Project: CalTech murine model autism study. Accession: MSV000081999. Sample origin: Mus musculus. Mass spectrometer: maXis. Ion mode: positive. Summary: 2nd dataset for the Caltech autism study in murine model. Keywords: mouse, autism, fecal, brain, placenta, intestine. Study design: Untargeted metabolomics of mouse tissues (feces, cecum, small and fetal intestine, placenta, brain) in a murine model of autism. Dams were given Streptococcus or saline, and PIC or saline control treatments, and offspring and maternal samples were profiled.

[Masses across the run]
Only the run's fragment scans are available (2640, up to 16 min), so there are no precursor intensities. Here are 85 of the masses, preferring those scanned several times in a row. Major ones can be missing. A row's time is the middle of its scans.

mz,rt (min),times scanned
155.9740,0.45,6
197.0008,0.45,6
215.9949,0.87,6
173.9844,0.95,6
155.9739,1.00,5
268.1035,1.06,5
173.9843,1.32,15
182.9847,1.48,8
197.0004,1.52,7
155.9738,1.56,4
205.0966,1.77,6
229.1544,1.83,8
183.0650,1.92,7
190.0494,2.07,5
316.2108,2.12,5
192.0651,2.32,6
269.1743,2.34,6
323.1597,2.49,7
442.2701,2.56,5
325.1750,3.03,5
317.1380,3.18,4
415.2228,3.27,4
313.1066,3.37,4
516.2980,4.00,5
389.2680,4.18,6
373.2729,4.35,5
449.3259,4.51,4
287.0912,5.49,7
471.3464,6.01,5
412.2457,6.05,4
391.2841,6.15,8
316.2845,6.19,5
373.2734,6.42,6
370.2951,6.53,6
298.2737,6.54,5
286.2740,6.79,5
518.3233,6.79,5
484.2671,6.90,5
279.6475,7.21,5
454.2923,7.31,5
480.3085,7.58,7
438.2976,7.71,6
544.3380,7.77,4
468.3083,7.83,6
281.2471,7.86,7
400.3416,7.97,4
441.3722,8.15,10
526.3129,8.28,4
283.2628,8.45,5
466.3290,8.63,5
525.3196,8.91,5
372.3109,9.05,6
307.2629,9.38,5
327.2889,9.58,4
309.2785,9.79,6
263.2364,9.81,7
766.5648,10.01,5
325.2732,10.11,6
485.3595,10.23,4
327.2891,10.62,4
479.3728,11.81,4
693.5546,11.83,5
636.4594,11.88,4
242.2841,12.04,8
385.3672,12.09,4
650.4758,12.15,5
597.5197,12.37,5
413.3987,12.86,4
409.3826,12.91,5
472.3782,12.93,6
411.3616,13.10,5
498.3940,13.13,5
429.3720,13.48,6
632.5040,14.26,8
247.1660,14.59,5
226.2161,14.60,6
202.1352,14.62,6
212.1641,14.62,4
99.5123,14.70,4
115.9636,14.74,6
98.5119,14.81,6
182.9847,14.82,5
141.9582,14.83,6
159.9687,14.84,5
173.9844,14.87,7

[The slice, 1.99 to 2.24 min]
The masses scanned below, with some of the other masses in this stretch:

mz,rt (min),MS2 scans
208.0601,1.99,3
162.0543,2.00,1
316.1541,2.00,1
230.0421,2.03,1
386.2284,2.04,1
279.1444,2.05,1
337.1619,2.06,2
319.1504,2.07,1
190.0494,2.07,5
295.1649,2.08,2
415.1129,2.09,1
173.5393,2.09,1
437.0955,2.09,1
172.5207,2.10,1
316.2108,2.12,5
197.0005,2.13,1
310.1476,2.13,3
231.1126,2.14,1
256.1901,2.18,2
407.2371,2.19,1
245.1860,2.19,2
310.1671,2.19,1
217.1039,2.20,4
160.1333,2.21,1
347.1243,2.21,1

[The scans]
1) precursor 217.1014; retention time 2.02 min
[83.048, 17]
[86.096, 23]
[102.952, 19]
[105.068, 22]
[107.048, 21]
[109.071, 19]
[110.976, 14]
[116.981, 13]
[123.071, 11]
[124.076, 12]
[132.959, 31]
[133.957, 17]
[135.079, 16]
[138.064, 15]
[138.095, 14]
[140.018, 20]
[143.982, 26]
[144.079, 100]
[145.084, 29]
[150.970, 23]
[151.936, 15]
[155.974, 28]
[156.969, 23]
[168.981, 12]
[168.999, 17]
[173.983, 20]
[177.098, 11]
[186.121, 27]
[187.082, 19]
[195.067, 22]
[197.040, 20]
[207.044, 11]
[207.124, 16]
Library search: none. No confident formula. By mass alone: 124.076 C7H10NO+, 86.096 C5H12N+. Possible markers: 86.096 (leucine or isoleucine immonium).

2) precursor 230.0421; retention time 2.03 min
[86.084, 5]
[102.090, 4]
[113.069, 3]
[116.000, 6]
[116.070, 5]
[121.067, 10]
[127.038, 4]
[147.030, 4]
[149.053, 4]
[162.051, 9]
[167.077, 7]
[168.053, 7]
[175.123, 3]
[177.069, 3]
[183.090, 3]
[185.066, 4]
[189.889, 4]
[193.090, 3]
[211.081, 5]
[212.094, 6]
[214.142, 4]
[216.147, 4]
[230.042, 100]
The ion is C10H9NNaO4+. Another ion of the same compound would help confirm this.

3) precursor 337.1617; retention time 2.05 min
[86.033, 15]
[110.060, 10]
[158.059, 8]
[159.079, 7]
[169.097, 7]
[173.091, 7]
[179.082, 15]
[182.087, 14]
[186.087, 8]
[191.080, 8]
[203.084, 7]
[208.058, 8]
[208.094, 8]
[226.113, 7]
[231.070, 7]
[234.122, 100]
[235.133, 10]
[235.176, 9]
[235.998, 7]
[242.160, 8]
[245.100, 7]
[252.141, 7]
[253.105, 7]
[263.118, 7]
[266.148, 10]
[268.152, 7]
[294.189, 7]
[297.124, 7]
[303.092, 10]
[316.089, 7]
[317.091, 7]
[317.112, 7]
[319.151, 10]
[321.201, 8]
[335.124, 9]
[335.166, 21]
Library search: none. Candidate ion formulas, none certain: C14H21N6O4+, score 0.09. By mass alone: 173.091 C7H13N2O3+, 169.097 C8H13N2O2+, 110.060 C6H8NO+.

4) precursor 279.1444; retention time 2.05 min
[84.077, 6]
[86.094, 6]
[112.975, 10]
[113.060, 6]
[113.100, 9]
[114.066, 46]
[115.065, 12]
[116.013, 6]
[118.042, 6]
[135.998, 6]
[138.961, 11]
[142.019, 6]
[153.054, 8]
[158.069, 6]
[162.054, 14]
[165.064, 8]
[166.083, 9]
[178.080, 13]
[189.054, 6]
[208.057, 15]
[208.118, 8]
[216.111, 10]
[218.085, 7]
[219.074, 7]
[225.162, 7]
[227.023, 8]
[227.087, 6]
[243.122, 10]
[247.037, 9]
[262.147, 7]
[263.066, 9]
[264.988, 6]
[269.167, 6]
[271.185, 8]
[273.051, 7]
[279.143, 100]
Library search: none. No confident formula. Losses from the precursor: 2 H2O to 243.122. By mass alone: 114.066 C4H8N3O+.

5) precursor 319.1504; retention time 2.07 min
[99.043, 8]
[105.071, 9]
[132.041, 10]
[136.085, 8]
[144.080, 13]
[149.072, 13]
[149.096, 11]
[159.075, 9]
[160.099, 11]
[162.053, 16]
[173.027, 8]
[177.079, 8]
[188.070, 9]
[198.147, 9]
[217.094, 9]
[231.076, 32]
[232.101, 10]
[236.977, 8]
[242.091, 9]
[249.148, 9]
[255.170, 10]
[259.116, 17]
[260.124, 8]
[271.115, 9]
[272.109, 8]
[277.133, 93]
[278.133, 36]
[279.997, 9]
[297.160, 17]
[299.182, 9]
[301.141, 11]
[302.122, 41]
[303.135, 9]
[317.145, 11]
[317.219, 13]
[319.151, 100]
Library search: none. No confident formula. By mass alone: 149.096 C10H13O+, 144.080 C10H10N+, 99.043 C5H7O2+.

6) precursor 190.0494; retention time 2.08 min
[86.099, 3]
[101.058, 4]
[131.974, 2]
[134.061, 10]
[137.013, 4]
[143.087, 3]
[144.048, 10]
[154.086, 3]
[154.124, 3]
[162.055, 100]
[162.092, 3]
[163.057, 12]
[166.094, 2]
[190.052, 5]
Likely formula C10H7NO3 ([M+H]+, ion C10H8NO3+). This scan alone may not settle the call. Estimated probability 0.88.
Possible structures for C10H7NO3 [M+H]+ (probability): Kynurenic acid, O=C(O)c1cc(=O)c2ccccc2[nH]1, p=23%; 8-hydroxy-2-quinolinecarboxylic acid, O=C(O)c1ccc2cccc(O)c2n1, p=13%; 8-hydroxy-2-methylquinoline-5,6-dione, Cc1ccc2c(n1)C(O)=CC(=O)C2=O, p=5%; not listed, p=59%
Fragment ions: 162.055 C9H8NO2+ (CO lost)

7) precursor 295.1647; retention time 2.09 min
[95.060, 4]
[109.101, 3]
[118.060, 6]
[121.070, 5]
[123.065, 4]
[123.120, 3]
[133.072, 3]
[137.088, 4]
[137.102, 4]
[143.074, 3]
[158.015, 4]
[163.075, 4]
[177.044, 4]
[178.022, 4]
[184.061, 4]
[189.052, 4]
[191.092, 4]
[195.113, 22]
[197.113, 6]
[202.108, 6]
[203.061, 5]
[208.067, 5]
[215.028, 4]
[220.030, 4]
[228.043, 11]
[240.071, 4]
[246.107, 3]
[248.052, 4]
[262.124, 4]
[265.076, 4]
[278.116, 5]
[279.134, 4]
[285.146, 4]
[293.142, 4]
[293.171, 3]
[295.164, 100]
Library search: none. No confident formula. By mass alone: 123.065 C4H11O4+, 109.101 C8H13+, 95.060 C5H7N2+.

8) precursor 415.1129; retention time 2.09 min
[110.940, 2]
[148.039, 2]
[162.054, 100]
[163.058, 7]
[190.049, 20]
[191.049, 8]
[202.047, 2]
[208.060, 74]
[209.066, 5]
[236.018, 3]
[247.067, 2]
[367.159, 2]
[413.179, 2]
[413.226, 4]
The ion is C20H19N2O8+. Estimated probability 0.98.
Fragment ions: 208.060 C10H10NO4+; 190.049 C10H8NO3+; 162.054 C9H8NO2+

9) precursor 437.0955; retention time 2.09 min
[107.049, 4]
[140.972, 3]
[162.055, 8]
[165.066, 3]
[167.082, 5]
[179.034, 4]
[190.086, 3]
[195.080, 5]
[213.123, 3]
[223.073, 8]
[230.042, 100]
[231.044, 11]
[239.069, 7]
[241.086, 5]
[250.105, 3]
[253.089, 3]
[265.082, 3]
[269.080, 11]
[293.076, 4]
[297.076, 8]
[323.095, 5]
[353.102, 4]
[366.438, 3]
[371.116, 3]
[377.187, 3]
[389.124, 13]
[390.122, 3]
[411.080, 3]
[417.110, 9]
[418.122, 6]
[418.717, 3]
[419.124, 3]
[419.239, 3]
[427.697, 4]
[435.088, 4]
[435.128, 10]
The ion is C20H18N2NaO8+. Another ion of the same compound would help confirm this. Estimated probability 0.96.
Fragment ions: 293.076 C13H13N2O6+; 269.080 C16H13O4+; 241.086 C15H13O3+; 239.069 C15H11O3+; 230.042 C10H9NNaO4+; 223.073 C13H12NaO2+; 195.080 C14H11O+; 162.055 C9H8NO2+

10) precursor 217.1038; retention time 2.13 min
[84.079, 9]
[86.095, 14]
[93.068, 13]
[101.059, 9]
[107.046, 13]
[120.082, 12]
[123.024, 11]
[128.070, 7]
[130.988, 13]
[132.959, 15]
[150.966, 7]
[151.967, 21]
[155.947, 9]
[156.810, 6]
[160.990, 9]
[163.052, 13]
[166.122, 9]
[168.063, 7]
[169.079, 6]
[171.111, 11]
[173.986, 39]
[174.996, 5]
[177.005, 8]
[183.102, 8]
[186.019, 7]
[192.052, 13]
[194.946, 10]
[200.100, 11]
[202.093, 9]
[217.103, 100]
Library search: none. No confident formula.

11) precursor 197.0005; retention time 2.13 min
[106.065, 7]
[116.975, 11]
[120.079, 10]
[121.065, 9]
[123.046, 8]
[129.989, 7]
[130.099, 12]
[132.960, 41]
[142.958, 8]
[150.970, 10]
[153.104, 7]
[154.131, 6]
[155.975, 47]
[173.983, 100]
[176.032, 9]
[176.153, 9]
Likely inorganic or metal-containing ion. Estimated probability 0.80.

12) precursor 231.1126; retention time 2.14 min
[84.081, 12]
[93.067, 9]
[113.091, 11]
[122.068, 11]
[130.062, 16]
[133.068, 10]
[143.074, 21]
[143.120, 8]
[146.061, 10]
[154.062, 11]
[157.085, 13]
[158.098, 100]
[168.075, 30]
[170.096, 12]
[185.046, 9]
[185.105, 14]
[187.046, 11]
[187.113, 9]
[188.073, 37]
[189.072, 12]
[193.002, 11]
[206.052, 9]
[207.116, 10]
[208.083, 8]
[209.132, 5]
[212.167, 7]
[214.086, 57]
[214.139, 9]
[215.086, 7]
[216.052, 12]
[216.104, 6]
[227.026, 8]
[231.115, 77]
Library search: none. No confident formula. Losses from the precursor: NH3 to 214.086. By mass alone: 84.081 C5H10N+.

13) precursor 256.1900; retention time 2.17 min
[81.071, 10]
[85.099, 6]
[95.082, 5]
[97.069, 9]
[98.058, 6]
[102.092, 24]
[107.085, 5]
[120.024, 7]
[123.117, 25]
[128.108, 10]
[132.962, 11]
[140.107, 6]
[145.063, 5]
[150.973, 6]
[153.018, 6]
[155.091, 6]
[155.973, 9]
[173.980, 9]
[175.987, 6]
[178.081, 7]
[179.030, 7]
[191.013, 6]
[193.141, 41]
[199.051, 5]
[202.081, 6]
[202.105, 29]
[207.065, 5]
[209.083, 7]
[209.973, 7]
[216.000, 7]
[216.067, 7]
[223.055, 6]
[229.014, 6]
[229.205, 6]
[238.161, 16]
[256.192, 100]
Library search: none. No confident formula. By mass alone: 140.107 C8H14NO+, 123.117 C9H15+, 107.085 C8H11+, 102.092 C5H12NO+.

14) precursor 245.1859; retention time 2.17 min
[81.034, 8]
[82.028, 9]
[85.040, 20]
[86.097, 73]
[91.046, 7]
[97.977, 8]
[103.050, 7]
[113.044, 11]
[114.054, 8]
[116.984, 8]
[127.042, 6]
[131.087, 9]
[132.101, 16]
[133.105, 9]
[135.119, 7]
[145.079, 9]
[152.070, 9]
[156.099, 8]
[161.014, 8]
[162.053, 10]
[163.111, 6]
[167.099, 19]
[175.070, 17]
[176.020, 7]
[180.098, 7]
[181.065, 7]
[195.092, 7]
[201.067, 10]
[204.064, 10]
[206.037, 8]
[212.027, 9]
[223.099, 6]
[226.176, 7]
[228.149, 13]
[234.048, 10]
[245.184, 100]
The ion is C12H25N2O3+. This scan alone may not settle the call.

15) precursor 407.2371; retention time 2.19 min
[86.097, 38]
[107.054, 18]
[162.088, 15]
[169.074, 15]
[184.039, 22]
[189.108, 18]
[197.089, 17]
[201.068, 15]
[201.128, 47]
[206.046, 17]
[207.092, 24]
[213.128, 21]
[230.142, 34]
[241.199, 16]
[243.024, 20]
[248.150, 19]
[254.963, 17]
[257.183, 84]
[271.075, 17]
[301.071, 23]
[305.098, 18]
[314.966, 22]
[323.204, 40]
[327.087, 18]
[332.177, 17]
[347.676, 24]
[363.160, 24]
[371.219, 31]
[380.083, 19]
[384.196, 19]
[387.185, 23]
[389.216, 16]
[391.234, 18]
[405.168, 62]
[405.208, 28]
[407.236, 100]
Ion formula probably C18H35N2O8+. This scan alone may not settle the call.

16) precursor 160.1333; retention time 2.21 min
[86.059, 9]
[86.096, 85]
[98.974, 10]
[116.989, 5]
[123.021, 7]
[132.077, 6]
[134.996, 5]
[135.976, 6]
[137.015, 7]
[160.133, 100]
The ion is C8H18NO2+. Estimated probability 0.99.
Fragment ions: 160.133 C8H18NO2+ (precursor); 86.096 C5H12N+ (C3H6O2 lost); 86.059 C4H8NO+ (C4H10O lost)

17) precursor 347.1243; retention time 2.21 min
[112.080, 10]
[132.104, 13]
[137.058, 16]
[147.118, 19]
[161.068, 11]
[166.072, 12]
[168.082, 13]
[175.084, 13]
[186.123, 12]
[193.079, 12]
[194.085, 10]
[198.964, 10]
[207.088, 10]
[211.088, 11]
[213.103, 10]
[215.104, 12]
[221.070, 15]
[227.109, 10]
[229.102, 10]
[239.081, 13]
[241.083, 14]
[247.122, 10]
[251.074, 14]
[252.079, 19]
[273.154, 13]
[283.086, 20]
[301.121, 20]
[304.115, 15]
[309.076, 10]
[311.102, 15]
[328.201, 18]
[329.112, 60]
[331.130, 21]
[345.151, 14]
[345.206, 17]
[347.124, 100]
Ion formula probably C17H19N2O6+. This scan alone may not settle the call.

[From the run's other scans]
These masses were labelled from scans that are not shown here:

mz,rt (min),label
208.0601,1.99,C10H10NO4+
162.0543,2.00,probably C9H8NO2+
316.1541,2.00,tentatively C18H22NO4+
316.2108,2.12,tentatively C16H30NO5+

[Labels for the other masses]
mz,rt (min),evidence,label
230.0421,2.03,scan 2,probably C10H9NNaO4+
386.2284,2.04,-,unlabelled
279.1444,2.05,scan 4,unlabelled
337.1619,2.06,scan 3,unlabelled
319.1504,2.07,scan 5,unlabelled
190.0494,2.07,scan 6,probably C10H7NO3 [M+H]+
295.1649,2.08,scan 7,unlabelled
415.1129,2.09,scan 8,C20H19N2O8+
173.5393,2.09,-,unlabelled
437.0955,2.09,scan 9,probably C20H18N2NaO8+
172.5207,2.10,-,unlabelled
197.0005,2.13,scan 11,probably an inorganic or metal-containing ion
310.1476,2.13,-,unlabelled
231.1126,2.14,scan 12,unlabelled
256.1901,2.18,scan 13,unlabelled
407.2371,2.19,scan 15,tentatively C18H35N2O8+
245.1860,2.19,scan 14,probably C12H25N2O3+
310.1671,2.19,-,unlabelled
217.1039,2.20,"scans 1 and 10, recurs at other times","unlabelled (perhaps background, or a peak's tail)"
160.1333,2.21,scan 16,C8H18NO2+
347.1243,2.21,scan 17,tentatively C17H19N2O6+